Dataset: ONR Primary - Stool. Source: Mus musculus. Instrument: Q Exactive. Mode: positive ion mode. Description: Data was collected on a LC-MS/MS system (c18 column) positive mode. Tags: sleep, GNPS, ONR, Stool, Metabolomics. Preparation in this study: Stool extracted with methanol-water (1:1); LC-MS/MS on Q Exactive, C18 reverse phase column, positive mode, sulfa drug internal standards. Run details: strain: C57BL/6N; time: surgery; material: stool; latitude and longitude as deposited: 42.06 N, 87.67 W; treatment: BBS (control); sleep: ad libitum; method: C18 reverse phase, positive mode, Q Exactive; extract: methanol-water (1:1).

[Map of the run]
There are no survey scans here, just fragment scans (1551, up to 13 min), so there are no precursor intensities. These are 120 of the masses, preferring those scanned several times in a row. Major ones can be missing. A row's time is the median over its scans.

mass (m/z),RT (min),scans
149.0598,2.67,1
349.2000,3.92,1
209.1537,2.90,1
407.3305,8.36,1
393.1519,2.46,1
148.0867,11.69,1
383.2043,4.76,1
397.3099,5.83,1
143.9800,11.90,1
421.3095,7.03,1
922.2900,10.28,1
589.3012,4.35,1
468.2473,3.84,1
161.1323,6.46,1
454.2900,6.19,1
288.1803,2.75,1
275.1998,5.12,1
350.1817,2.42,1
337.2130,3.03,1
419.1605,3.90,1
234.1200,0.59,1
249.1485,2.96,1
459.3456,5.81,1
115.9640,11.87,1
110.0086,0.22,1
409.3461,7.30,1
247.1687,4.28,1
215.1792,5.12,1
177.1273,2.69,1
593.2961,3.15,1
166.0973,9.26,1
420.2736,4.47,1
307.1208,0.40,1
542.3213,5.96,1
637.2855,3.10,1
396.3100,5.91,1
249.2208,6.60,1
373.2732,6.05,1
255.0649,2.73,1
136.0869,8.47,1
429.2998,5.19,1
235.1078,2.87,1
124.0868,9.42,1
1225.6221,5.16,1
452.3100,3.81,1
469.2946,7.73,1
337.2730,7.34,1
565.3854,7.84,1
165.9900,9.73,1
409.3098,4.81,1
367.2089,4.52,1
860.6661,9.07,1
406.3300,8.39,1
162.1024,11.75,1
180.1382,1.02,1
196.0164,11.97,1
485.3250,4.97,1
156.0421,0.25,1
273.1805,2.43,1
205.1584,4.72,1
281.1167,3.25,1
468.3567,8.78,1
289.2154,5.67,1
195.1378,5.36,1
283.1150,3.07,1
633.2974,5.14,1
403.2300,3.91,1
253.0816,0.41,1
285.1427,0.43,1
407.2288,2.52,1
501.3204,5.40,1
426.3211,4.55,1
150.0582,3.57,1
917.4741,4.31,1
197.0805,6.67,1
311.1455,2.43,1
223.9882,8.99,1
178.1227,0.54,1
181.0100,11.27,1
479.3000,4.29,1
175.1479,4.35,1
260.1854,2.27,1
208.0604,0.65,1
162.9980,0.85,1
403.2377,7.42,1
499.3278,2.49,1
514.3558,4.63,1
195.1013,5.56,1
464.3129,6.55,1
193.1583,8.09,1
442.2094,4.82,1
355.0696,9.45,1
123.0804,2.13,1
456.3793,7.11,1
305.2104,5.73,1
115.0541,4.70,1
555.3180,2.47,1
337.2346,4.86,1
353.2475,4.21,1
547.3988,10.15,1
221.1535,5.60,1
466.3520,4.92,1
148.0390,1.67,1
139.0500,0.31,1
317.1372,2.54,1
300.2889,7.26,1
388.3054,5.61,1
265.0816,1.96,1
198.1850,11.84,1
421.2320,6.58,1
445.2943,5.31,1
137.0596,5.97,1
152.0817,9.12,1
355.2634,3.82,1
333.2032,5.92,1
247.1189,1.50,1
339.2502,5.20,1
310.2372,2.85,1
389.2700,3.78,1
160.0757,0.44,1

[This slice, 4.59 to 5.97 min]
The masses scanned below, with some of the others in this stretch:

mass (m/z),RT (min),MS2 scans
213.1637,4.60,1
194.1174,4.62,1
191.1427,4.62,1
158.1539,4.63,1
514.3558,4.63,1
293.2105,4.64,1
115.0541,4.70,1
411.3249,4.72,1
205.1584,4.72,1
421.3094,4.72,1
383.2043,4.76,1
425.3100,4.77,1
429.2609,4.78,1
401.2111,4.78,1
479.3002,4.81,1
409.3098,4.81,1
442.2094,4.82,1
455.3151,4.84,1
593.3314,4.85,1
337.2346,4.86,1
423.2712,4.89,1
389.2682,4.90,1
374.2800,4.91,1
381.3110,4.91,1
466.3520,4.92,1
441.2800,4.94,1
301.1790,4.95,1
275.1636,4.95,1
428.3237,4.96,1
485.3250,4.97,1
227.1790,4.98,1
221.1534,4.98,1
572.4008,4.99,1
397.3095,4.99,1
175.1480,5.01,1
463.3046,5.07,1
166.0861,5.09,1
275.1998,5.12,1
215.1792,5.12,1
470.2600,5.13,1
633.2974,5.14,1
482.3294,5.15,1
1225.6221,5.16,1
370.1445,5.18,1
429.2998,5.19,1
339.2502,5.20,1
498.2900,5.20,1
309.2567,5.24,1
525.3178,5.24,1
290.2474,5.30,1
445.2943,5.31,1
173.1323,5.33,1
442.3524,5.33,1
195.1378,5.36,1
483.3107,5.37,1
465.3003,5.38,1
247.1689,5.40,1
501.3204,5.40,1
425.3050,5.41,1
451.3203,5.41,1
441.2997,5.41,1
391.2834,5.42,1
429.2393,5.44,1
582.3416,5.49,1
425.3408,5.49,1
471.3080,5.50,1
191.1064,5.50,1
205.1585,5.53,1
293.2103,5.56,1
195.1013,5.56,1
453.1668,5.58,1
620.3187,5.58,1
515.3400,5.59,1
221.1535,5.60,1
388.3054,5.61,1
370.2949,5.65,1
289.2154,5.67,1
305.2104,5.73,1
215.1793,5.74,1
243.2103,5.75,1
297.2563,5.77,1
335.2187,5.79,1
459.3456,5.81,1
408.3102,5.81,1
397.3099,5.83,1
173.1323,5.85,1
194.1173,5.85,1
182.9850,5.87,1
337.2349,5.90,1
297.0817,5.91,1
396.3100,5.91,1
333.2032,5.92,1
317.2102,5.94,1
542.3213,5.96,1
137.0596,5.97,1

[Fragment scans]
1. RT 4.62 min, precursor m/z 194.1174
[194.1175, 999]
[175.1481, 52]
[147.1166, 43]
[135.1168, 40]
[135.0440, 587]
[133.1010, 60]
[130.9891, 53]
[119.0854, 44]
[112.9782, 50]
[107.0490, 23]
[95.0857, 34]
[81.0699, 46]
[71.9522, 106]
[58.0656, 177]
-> Composition C11H16NO2+; not identified further. Estimated probability 1.00.
Peak assignments:
  194.1175 C11H16NO2+ (precursor)
  135.1168 C10H15+ (loss of CHNO2)
  135.0440 C8H7O2+ (loss of C3H9N)
  133.1010 C10H13+ (loss of CH3NO2)
  119.0854 C9H11+ (loss of C2H5NO2)
  95.0857 C7H11+ (loss of C4H5NO2)
  81.0699 C6H9+ (loss of C5H7NO2)
  58.0656 C3H8N+ (loss of C8H8O2)

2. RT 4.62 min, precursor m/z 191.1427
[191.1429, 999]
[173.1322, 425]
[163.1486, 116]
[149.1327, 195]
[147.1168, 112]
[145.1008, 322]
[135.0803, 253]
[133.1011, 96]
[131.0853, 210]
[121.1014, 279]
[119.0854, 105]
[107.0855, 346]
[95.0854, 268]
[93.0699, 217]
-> Composition C13H19O+; not identified further. Estimated probability 1.00.
Peak assignments:
  191.1429 C13H19O+ (precursor)
  173.1322 C13H17+ (loss of H2O)
  163.1486 C12H19+ (loss of CO)
  149.1327 C11H17+ (loss of C2H2O)
  147.1168 C11H15+ (loss of C2H4O)
  145.1008 C11H13+ (loss of C2H6O)
  135.0803 C9H11O+ (loss of C4H8)
  133.1011 C10H13+ (loss of C3H6O)
  131.0853 C10H11+ (loss of C3H8O)
  121.1014 C9H13+ (loss of C4H6O)
  119.0854 C9H11+ (loss of C4H8O)
  107.0855 C8H11+ (loss of C5H8O)
  95.0854 C7H11+ (loss of C6H8O)
  93.0699 C7H9+ (loss of C6H10O)

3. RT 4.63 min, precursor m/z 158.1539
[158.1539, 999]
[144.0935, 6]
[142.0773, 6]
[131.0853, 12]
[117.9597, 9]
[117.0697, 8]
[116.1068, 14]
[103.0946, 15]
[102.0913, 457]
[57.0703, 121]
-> Ion C9H20NO+, likely [M+H]+ of C9H19NO; structure open. Estimated probability 0.98.
Peak assignments:
  158.1539 C9H20NO+ (precursor)
  102.0913 C5H12NO+ (loss of C4H8)
  57.0703 C4H9+ (loss of C5H11NO)

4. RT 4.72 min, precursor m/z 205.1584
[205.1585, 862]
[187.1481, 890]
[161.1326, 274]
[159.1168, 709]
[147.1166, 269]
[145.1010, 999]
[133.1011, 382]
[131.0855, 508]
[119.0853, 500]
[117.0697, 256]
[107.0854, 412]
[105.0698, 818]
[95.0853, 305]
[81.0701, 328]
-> Composition C14H21O+; not identified further. Estimated probability 1.00.
Peak assignments:
  205.1585 C14H21O+ (precursor)
  187.1481 C14H19+ (loss of H2O)
  161.1326 C12H17+ (loss of C2H4O)
  159.1168 C12H15+ (loss of C2H6O)
  147.1166 C11H15+ (loss of C3H6O)
  145.1010 C11H13+ (loss of C3H8O)
  133.1011 C10H13+ (loss of C4H8O)
  131.0855 C10H11+ (loss of C4H10O)
  119.0853 C9H11+ (loss of C5H10O)
  117.0697 C9H9+ (loss of C5H12O)
  107.0854 C8H11+ (loss of C6H10O)
  105.0698 C8H9+ (loss of C6H12O)
  95.0853 C7H11+ (loss of C7H10O)
  81.0701 C6H9+ (loss of C8H12O)

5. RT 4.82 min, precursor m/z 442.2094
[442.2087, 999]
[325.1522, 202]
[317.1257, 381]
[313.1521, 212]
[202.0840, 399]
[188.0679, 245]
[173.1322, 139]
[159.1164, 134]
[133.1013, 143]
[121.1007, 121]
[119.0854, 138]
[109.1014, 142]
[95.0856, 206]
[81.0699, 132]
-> Ion C25H29N3NaO3+, likely [M+Na]+ of C25H29N3O3; structure open. Estimated probability 0.70.
Peak assignments:
  442.2087 C25H29N3NaO3+ (precursor)
  325.1522 C17H22N2NaO3+ (loss of C8H7N)
  317.1257 C18H18N2NaO2+ (loss of C7H11NO)
  313.1521 C16H22N2NaO3+ (loss of C9H7N)
  202.0840 C10H13NNaO2+
  188.0679 C9H11NNaO2+
  173.1322 C13H17+
  159.1164 C12H15+
  133.1013 C10H13+
  121.1007 C9H13+
  119.0854 C9H11+
  109.1014 C8H13+
  95.0856 C7H11+
  81.0699 C6H9+

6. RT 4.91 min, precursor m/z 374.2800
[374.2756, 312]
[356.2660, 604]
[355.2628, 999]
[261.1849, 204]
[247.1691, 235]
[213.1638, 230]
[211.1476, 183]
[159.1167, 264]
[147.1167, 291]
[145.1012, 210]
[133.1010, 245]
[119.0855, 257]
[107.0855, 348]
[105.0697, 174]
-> Fragments with one fitting formula: 159.1167 C12H15+, 147.1167 C11H15+, 145.1012 C11H13+, 133.1010 C10H13+, 119.0855 C9H11+, 107.0855 C8H11+, 105.0697 C8H9+.

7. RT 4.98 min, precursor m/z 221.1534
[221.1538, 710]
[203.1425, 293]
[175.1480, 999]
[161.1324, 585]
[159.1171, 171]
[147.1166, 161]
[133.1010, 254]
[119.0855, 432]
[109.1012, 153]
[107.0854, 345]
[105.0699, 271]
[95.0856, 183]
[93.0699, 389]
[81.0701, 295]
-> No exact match. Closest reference: 5-hydroxyculmorin, CC1(C)C(O)CCC2(C)C3C(O)CC2(C)C(O)C31 ([M+H-2H2O]+ 219.1743), shifted by +1.9793 (+O -CH2). Ion formula C14H21O2+. The link is tentative.
Peak assignments:
  221.1538 C14H21O2+ (precursor)
  203.1425 C14H19O+ (loss of H2O)
  175.1480 C13H19+ (loss of CH2O2)
  161.1324 C12H17+ (loss of C2H4O2)
  159.1171 C12H15+ (loss of C2H6O2)
  147.1166 C11H15+ (loss of C3H6O2)
  133.1010 C10H13+ (loss of C4H8O2)
  119.0855 C9H11+ (loss of C5H10O2)
  109.1012 C8H13+ (loss of C6H8O2)
  107.0854 C8H11+ (loss of C6H10O2)
  105.0699 C8H9+ (loss of C6H12O2)
  95.0856 C7H11+ (loss of C7H10O2)
  93.0699 C7H9+ (loss of C7H12O2)
  81.0701 C6H9+ (loss of C8H12O2)

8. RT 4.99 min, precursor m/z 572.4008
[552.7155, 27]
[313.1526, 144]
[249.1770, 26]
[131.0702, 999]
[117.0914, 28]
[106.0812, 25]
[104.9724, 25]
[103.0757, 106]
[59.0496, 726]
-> Ion C27H58NO11+, likely [M+NH4]+ of C27H54O11; structure open. Estimated probability 0.98.
Candidates for C27H54O11 [M+NH4]+, with the chance of each:
  CC(O)COC(C)COC(C)COC(C)COC(C)COC(C)COC(C)COC(C)COC(C)C(=O)O (in silico): 0.10
  CC(O)COC(C)COC(C)COC(C)C(=O)OC(C)COC(C)COC(C)COC(C)COC(C)CO: 0.08
  CC(O)COC(C)COC(C)COC(C)COC(C)COC(C)COC(C)COC(C)COCCC(=O)O: 0.07
  something else: 0.75
Peak assignments:
  313.1526 C15H23NO6+•
  131.0702 C6H11O3+
  103.0757 C5H11O2+
  59.0496 C3H7O+

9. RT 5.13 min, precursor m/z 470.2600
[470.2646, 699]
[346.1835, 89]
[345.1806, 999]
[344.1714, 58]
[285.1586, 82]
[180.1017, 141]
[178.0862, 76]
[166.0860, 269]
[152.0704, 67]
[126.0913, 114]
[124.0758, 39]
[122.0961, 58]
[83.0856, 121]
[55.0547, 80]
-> Fragments with one fitting formula: 152.0704 C8H10NO2+, 126.0913 C7H12NO+, 122.0961 C8H12N+, 83.0856 C6H11+, 55.0547 C4H7+.

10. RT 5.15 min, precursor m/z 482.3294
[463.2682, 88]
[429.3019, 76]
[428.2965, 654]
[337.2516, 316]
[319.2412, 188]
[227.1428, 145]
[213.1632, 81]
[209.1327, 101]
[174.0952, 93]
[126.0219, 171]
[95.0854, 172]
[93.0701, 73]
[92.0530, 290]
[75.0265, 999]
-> Ion C27H48NO4S+, likely [M+H]+ of C27H47NO4S; structure open. Estimated probability 0.94.
Candidates for C27H47NO4S [M+H]+, with the chance of each:
  CSCCNC(=O)CCC(C)C1CCC2C3C(O)CC4CC(O)CCC4(C)C3CC(O)C12C: 0.45
  CSCCNC(=O)CCC(C)C1CCC2C3C(O)C(O)C4CC(O)CCC4(C)C3CCC12C: 0.14
  CSCCNC(=O)CCC(C)C1C(O)CC2C3C(O)CC4CC(O)CCC4(C)C3CCC21C (in silico): 0.03
  something else: 0.38
Peak assignments:
  428.2965 C27H42NOS+ (loss of 3 H2O)
  337.2516 C24H33O+
  319.2412 C24H31+
  227.1428 C16H19O+
  213.1632 C16H21+
  209.1327 C16H17+
  174.0952 C8H16NOS+
  126.0219 C2H8NO3S+
  95.0854 C7H11+
  93.0701 C7H9+
  92.0530 C3H10NS+
  75.0265 C3H7S+

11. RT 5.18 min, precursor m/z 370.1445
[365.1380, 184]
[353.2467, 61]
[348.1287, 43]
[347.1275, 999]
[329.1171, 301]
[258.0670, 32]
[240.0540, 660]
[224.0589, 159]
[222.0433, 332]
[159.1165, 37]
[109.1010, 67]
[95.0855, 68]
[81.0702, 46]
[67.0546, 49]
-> Fragments with one fitting formula: 109.1010 C8H13+, 95.0855 C7H11+.

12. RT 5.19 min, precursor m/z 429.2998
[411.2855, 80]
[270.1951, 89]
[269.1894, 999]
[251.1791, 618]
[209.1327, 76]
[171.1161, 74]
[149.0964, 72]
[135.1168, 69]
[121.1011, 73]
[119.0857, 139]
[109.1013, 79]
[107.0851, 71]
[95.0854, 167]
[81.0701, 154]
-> Composition C27H41O4+; not identified further. Possibly formed in the source. Estimated probability 1.00.
Peak assignments:
  269.1894 C19H25O+ (loss of C8H16O3)
  251.1791 C19H23+ (loss of C8H18O4)
  209.1327 C16H17+
  171.1161 C13H15+
  149.0964 C10H13O+
  135.1168 C10H15+
  121.1011 C9H13+
  119.0857 C9H11+
  109.1013 C8H13+
  107.0851 C8H11+
  95.0854 C7H11+
  81.0701 C6H9+

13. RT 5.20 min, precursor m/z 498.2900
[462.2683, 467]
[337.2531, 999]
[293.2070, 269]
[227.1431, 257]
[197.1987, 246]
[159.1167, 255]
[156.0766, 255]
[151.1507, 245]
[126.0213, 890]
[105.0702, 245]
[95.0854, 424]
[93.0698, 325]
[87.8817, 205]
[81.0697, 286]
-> Precursor loses 2 H2O to 462.2683. Fragments with one fitting formula: 159.1167 C12H15+, 156.0766 C6H10N3O2+, 105.0702 C8H9+, 95.0854 C7H11+, 93.0698 C7H9+, 81.0697 C6H9+.

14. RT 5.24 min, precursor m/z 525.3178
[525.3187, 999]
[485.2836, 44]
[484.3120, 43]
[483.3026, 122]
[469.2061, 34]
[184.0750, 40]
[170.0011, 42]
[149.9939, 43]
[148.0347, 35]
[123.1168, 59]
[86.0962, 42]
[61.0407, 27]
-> Fragments with one fitting formula: 123.1168 C9H15+, 86.0962 C5H12N+.

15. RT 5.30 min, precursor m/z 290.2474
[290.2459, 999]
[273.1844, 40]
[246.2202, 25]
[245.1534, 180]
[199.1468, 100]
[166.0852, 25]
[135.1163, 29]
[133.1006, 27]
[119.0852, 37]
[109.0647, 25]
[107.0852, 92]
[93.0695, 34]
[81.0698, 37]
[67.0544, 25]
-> Best ion formula, uncertain: C19H32NO+.

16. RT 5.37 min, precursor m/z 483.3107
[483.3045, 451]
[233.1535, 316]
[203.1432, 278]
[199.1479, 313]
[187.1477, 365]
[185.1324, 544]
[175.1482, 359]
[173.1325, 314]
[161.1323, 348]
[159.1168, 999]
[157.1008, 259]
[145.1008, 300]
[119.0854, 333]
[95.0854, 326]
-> Composition C30H43O5+; not identified further. Estimated probability 0.99.
Peak assignments:
  483.3045 C30H43O5+ (precursor)
  233.1535 C15H21O2+
  203.1432 C14H19O+
  199.1479 C15H19+
  187.1477 C14H19+
  185.1324 C14H17+
  175.1482 C13H19+
  173.1325 C13H17+
  161.1323 C12H17+
  159.1168 C12H15+
  157.1008 C12H13+
  145.1008 C11H13+
  119.0854 C9H11+
  95.0854 C7H11+

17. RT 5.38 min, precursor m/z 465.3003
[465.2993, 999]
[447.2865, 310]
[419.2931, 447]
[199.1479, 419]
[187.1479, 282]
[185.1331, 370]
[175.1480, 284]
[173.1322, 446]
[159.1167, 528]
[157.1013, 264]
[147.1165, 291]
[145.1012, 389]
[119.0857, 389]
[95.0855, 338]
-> Composition C30H41O4+; not identified further. Estimated probability 0.98.
Peak assignments:
  465.2993 C30H41O4+ (precursor)
  419.2931 C29H39O2+ (loss of CH2O2)
  199.1479 C15H19+
  187.1479 C14H19+
  185.1331 C14H17+
  175.1480 C13H19+
  173.1322 C13H17+
  159.1167 C12H15+
  157.1013 C12H13+
  147.1165 C11H15+
  145.1012 C11H13+
  119.0857 C9H11+
  95.0855 C7H11+

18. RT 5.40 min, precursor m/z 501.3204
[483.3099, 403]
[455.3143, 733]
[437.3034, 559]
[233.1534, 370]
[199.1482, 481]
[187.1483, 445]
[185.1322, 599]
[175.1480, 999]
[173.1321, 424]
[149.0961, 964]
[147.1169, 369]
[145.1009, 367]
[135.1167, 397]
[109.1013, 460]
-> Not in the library, but it fragments like ilexgeninA (CC1CCC2(C(=O)O)CCC3(C)C(=CCC4C5(C)CCC(O)C(C)(C(=O)O)C5CCC43C)C2C1(C)O) offset by -2.0157 = -H2. That gives C30H44O6 ([M+H]+). The formula is firmer than the structure.
Peak assignments:
  483.3099 C30H43O5+ (loss of H2O)
  437.3034 C29H41O3+ (loss of CH2O2 + H2O)
  199.1482 C15H19+
  187.1483 C14H19+
  185.1322 C14H17+
  175.1480 C13H19+
  173.1321 C13H17+
  147.1169 C11H15+
  145.1009 C11H13+
  135.1167 C10H15+
  109.1013 C8H13+

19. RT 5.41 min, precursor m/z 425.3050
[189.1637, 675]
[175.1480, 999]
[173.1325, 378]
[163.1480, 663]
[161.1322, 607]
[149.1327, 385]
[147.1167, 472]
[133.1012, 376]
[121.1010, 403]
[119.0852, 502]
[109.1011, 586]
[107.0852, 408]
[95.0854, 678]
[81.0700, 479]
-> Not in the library, but it fragments like 3-Hydroxy-11-ursen-28,13-olide (CC1CCC23CCC4(C)C5(C)CCC6C(C)(C)C(O)CCC6(C)C5C=CC4(OC2=O)C3C1C) offset by -30.0470 = -C2H6. Ion C28H41O3+, neutral C28H40O3. Treat the relationship as a lead only.
Peak assignments:
  189.1637 C14H21+
  175.1480 C13H19+
  173.1325 C13H17+
  163.1480 C12H19+
  161.1322 C12H17+
  149.1327 C11H17+
  147.1167 C11H15+
  133.1012 C10H13+
  121.1010 C9H13+
  119.0852 C9H11+
  109.1011 C8H13+
  107.0852 C8H11+
  95.0854 C7H11+
  81.0700 C6H9+

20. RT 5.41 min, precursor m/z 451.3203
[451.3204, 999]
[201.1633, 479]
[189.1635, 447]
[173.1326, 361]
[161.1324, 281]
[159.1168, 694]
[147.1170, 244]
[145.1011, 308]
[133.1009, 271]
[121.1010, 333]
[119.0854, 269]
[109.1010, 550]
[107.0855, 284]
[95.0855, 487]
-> Composition C30H43O3+; not identified further. Estimated probability 1.00.
Peak assignments:
  451.3204 C30H43O3+ (precursor)
  201.1633 C15H21+
  189.1635 C14H21+
  173.1326 C13H17+
  161.1324 C12H17+
  159.1168 C12H15+
  147.1170 C11H15+
  145.1011 C11H13+
  133.1009 C10H13+
  121.1010 C9H13+
  119.0854 C9H11+
  109.1010 C8H13+
  107.0855 C8H11+
  95.0855 C7H11+

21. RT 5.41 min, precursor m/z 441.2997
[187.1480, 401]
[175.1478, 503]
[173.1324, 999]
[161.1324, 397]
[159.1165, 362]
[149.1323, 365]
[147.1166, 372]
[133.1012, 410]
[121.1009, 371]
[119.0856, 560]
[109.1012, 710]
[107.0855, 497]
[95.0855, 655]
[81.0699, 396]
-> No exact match. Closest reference: Asiatic Acid, CC1CCC2(C(=O)O)CCC3(C)C(=CCC4C5(C)CC(O)C(O)C(C)(CO)C5CCC43C)C2C1C ([M+H-H2O]+ 471.3469), shifted by -30.0470 (-C2H6). That gives C28H41O4+. The scaffold is a hypothesis.
Peak assignments:
  187.1480 C14H19+
  175.1478 C13H19+
  173.1324 C13H17+
  161.1324 C12H17+
  159.1165 C12H15+
  149.1323 C11H17+
  147.1166 C11H15+
  133.1012 C10H13+
  121.1009 C9H13+
  119.0856 C9H11+
  109.1012 C8H13+
  107.0855 C8H11+
  95.0855 C7H11+
  81.0699 C6H9+

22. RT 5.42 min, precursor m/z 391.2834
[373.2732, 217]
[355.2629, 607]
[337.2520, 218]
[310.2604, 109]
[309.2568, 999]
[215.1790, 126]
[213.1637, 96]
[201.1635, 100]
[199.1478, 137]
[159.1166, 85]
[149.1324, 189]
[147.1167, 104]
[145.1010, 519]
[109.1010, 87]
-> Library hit: 12-Ketolithocholic acid; C24H38O4; [M+H]+; CC(CCC(=O)O)C1CCC2C3CCC4CC(O)CCC4(C)C3CC(=O)C12C.
Peak assignments:
  373.2732 C24H37O3+ (loss of H2O)
  355.2629 C24H35O2+ (loss of 2 H2O)
  337.2520 C24H33O+ (loss of 3 H2O)
  309.2568 C23H33+
  215.1790 C16H23+ (loss of C8H16O4)
  213.1637 C16H21+ (loss of C8H18O4)
  201.1635 C15H21+ (loss of C9H18O4)
  199.1478 C15H19+ (loss of C9H20O4)
  159.1166 C12H15+
  149.1324 C11H17+
  147.1167 C11H15+
  145.1010 C11H13+
  109.1010 C8H13+

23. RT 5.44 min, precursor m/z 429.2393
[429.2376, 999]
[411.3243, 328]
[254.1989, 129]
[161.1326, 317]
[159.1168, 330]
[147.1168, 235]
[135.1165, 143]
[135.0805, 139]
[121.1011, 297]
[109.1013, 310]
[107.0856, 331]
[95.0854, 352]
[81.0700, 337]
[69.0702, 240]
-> Appears at about the same time as scan 22, and together they fit one molecule, C24H38O4, as [M+H]+ there and [M+K]+ here. That would make the ion C24H38KO4+.
Peak assignments:
  429.2376 C24H38KO4+ (precursor)
  161.1326 C12H17+
  159.1168 C12H15+
  147.1168 C11H15+
  135.1165 C10H15+
  135.0805 C9H11O+
  121.1011 C9H13+
  109.1013 C8H13+
  107.0856 C8H11+
  95.0854 C7H11+
  81.0700 C6H9+
  69.0702 C5H9+

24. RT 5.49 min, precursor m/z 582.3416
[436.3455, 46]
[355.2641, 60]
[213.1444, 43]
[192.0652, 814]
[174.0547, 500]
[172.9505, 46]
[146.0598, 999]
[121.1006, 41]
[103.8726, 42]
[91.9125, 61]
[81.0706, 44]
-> Ion C34H48NO7+, likely [M+H]+ of C34H47NO7; structure open. Estimated probability 0.95.
Candidates for C34H47NO7 [M+H]+, with the chance of each:
  CC(CCC(=O)O)C1CCC2C3C(O)CC4CC(OC(=O)CC5C(=O)Nc6ccccc65)CCC4(C)C3CC(O)C12C (in silico): 0.17
  something else: 0.83
Peak assignments:
  355.2641 C24H35O2+
  192.0652 C10H10NO3+
  174.0547 C10H8NO2+
  146.0598 C9H8NO+
  121.1006 C9H13+
  81.0706 C6H9+

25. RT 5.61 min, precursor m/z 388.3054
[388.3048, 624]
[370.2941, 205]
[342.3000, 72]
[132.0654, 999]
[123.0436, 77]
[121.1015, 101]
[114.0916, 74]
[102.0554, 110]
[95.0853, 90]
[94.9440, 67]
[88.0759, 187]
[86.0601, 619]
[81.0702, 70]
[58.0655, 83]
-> Ion C21H42NO5+, likely [M+H]+ of C21H41NO5; structure open. Estimated probability 0.82.
Peak assignments:
  388.3048 C21H42NO5+ (precursor)
  370.2941 C21H40NO4+ (loss of H2O)
  342.3000 C20H40NO3+ (loss of CH2O2)
  132.0654 C5H10NO3+
  123.0436 C7H7O2+
  121.1015 C9H13+
  114.0916 C6H12NO+
  102.0554 C4H8NO2+
  95.0853 C7H11+
  88.0759 C4H10NO+
  86.0601 C4H8NO+
  81.0702 C6H9+
  58.0655 C3H8N+

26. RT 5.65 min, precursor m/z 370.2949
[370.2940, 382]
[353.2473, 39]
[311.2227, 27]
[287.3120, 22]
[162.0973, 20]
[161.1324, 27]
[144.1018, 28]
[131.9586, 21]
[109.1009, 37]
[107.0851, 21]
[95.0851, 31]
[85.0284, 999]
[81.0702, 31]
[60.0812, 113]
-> Level 3: CAR 14:1 | C21H39NO4 | [M+H]+.
Peak assignments:
  370.2940 C21H40NO4+ (precursor)
  85.0284 C4H5O2+
  60.0812 C3H10N+

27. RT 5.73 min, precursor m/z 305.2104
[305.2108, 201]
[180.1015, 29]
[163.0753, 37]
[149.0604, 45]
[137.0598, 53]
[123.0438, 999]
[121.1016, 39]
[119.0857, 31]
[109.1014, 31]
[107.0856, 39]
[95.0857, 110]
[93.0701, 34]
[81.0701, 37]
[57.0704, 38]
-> Composition C19H29O3+; not identified further. Estimated probability 0.95. Class: Phenols.
Peak assignments:
  305.2108 C19H29O3+ (precursor)
  149.0604 C9H9O2+ (loss of C10H20O)
  137.0598 C8H9O2+ (loss of C11H20O)
  123.0438 C7H7O2+ (loss of C12H22O)
  95.0857 C7H11+

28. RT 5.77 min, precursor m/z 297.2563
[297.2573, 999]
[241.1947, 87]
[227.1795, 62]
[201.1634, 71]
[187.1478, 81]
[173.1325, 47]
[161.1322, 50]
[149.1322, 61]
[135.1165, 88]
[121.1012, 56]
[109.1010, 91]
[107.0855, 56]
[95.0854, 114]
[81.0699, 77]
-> Composition C22H33+; not identified further. Estimated probability 0.94.
Peak assignments:
  297.2573 C22H33+ (precursor)
  241.1947 C18H25+ (loss of C4H8)
  227.1795 C17H23+ (loss of C5H10)
  201.1634 C15H21+ (loss of C7H12)
  187.1478 C14H19+ (loss of C8H14)
  173.1325 C13H17+ (loss of C9H16)
  161.1322 C12H17+ (loss of C10H16)
  149.1322 C11H17+ (loss of C11H16)
  135.1165 C10H15+ (loss of C12H18)
  121.1012 C9H13+ (loss of C13H20)
  109.1010 C8H13+ (loss of C14H20)
  107.0855 C8H11+ (loss of C14H22)
  95.0854 C7H11+
  81.0699 C6H9+

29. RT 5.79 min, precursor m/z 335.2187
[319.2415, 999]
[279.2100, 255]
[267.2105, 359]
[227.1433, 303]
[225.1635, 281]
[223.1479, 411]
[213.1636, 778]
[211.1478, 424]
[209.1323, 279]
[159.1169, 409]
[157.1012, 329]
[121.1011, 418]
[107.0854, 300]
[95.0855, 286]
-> Ion C18H32NaO4+, likely [M+Na]+ of C18H32O4; structure open. This scan alone may not settle the call. Estimated probability 0.75.
Peak assignments:
  225.1635 C17H21+
  213.1636 C16H21+
  211.1478 C16H19+
  159.1169 C12H15+
  157.1012 C12H13+
  121.1011 C9H13+
  107.0854 C8H11+
  95.0855 C7H11+

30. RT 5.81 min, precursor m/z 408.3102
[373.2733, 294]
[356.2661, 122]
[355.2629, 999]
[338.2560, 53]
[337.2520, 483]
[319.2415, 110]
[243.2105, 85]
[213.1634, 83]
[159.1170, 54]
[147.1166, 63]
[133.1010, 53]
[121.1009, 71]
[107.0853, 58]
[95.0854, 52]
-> Tentatively 7alpha-hydroxy-3-oxo-5beta-cholan-24-oate, CC(CCC(=O)O)C1CCC2C3C(O)CC4CC(=O)CCC4(C)C3CCC12C or a related isomer (C24H38O4, [M+NH4]+). Estimated probability 0.68. Class: Steroids and steroid derivatives.
Peak assignments:
  373.2733 C24H37O3+ (loss of H2O + NH3)
  355.2629 C24H35O2+ (loss of 2 H2O + NH3)
  337.2520 C24H33O+
  319.2415 C24H31+
  243.2105 C18H27+ (loss of C6H15NO4)
  213.1634 C16H21+
  159.1170 C12H15+
  147.1166 C11H15+
  133.1010 C10H13+
  121.1009 C9H13+
  107.0853 C8H11+
  95.0854 C7H11+

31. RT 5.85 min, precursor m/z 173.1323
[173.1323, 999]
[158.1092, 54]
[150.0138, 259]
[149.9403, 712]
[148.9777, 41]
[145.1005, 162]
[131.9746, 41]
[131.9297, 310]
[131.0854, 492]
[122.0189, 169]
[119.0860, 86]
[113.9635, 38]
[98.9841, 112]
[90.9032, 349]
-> Best ion formula, uncertain: C13H17+. Much of the strong signal is not assigned to this ion.

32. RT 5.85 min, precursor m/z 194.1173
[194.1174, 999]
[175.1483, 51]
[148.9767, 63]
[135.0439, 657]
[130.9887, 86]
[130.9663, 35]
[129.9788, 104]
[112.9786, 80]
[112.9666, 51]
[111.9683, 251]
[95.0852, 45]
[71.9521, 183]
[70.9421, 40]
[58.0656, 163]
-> Ion C11H16NO2+, likely [M]+ of C11H16NO2; structure open. Estimated probability 0.79.
Candidates for C11H16NO2 [M]+, with the chance of each:
  (4-carboxyphenyl)methyl-trimethylazanium, C[N+](C)(C)Cc1ccc(C(=O)O)cc1: 0.48
  (3-carboxyphenyl)methyl-trimethylazanium, C[N+](C)(C)Cc1cccc(C(=O)O)c1: 0.03
  something else: 0.49
Peak assignments:
  194.1174 C11H16NO2+ (precursor)
  135.0439 C8H7O2+ (loss of C3H9N)
  95.0852 C7H11+ (loss of C4H5NO2)
  58.0656 C3H8N+ (loss of C8H8O2)

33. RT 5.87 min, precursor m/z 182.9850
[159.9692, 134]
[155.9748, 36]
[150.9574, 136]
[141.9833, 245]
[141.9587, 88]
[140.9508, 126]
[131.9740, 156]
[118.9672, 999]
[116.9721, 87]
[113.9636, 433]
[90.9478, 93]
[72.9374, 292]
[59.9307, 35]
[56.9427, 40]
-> Likely inorganic or metal-containing ion. Estimated probability 0.80.

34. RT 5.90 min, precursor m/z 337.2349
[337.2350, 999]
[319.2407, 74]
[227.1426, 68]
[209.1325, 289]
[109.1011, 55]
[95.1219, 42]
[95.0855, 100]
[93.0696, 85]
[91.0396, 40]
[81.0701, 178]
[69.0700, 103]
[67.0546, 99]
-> Ion C18H34NaO4+, likely [M+Na]+ of C18H34O4; structure open. This scan alone may not settle the call. Estimated probability 0.75.
Peak assignments:
  337.2350 C18H34NaO4+ (precursor)
  109.1011 C8H13+
  95.0855 C7H11+
  93.0696 C7H9+
  91.0396 C3H7O3+
  81.0701 C6H9+
  69.0700 C5H9+
  67.0546 C5H7+

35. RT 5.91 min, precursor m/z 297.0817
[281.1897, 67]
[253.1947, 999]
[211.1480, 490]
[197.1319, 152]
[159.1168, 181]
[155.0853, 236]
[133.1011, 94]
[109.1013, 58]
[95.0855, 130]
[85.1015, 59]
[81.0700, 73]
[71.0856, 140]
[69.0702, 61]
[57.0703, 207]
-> Fragments with one fitting formula: 95.0855 C7H11+, 85.1015 C6H13+, 81.0700 C6H9+, 71.0856 C5H11+, 69.0702 C5H9+, 57.0703 C4H9+.

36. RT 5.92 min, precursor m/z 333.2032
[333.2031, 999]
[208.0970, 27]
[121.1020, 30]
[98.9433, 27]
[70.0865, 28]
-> Best ion formula, uncertain: C18H30NaO4+. This scan alone may not settle the call.

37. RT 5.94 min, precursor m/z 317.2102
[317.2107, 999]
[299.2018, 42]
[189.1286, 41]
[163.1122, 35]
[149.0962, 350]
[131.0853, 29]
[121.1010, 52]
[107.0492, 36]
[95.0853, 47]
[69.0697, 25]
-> Composition C20H29O3+; not identified further. Estimated probability 1.00. Class: Prenol lipids.
Peak assignments:
  317.2107 C20H29O3+ (precursor)
  163.1122 C11H15O+ (loss of C9H14O2)
  149.0962 C10H13O+ (loss of C10H16O2)
  131.0853 C10H11+ (loss of C10H18O3)
  121.1010 C9H13+ (loss of C11H16O3)
  107.0492 C7H7O+
  95.0853 C7H11+
  69.0697 C5H9+

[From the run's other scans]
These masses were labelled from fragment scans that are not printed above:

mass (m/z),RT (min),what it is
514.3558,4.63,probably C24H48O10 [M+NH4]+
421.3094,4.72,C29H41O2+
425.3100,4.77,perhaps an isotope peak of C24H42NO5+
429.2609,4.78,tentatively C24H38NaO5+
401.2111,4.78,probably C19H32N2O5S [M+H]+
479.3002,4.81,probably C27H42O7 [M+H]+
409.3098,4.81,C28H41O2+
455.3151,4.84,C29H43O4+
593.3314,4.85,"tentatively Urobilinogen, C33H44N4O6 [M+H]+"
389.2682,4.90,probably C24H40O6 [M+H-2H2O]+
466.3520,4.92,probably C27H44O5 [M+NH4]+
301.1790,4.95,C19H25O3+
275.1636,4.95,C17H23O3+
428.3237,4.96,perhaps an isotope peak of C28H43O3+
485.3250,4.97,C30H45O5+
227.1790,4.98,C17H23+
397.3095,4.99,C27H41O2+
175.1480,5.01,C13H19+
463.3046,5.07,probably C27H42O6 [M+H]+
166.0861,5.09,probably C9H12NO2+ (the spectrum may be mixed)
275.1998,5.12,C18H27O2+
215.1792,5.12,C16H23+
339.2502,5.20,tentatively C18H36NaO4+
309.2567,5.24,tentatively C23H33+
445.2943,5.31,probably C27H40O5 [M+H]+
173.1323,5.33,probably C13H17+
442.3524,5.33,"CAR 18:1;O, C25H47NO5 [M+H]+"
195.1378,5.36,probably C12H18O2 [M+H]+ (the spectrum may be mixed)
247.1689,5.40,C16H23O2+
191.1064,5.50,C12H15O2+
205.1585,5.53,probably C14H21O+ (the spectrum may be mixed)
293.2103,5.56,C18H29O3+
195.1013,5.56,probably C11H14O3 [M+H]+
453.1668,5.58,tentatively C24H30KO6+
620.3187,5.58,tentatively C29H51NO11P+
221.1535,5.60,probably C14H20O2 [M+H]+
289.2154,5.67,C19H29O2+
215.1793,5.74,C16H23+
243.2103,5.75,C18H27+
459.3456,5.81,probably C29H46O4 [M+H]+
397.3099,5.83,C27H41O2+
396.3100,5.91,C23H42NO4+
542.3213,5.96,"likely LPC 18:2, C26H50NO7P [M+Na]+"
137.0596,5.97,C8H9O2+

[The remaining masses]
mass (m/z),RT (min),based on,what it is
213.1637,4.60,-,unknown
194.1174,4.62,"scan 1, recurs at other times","C11H16NO2+ (perhaps background, or a peak's tail)"
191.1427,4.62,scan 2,C13H19O+
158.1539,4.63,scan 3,probably C9H19NO [M+H]+
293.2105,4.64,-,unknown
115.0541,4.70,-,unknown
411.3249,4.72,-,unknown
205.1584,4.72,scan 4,C14H21O+
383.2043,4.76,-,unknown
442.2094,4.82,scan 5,probably C25H29N3O3 [M+Na]+
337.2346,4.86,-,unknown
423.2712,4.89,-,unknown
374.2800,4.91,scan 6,unknown
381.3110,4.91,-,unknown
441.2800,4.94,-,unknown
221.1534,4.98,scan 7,C14H21O2+
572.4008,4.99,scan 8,probably C27H54O11 [M+NH4]+
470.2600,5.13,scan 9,unknown
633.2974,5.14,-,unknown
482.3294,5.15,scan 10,probably C27H47NO4S [M+H]+
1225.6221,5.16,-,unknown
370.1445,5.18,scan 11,unknown
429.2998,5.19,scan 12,C27H41O4+
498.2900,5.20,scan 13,unknown
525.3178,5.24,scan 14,unknown
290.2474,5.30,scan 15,tentatively C19H32NO+
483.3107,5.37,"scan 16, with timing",probably [M+H-H2O]+ of the molecule that gives 501.3204 (C30H44O6)
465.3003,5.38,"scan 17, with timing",probably [M+H-2H2O]+ of the molecule that gives 501.3204 (C30H44O6)
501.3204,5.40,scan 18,probably C30H44O6 [M+H]+
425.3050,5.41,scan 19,C28H41O3+
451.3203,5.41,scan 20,C30H43O3+
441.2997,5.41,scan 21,C28H41O4+
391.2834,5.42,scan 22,"putatively 12-Ketolithocholic acid, C24H38O4 [M+H]+"
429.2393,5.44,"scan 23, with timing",probably [M+K]+ of the molecule that gives 391.2834 (putatively 12-Ketolithocholic acid)
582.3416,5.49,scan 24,probably C34H47NO7 [M+H]+
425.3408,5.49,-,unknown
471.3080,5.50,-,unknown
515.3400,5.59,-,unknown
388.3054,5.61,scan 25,probably C21H41NO5 [M+H]+
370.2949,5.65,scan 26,"CAR 14:1, C21H39NO4 [M+H]+"
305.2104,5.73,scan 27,C19H29O3+
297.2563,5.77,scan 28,C22H33+
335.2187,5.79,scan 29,probably C18H32O4 [M+Na]+
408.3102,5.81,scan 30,"tentatively 7alpha-hydroxy-3-oxo-5beta-cholan-24-oate or an isomer, C24H38O4 [M+NH4]+"
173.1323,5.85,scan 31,tentatively C13H17+ (the spectrum may be mixed)
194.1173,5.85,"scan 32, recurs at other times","probably C11H16NO2 [M]+ (perhaps background, or a peak's tail)"
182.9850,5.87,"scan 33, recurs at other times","probably an inorganic or metal-containing ion (perhaps background, or a peak's tail)"
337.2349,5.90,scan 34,probably C18H34O4 [M+Na]+
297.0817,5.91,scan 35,unknown
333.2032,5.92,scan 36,tentatively C18H30NaO4+
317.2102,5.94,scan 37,C20H29O3+

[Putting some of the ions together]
- At 5.40 min, 3 masses probably come from one molecule, C30H44O6: 501.3204 [M+H]+, 483.3107 [M+H-H2O]+ and 465.3003 [M+H-2H2O]+.
- At 5.42 min, 2 masses probably come from one molecule, putatively 12-Ketolithocholic acid (C24H38O4): 391.2834 [M+H]+ and 429.2393 [M+K]+.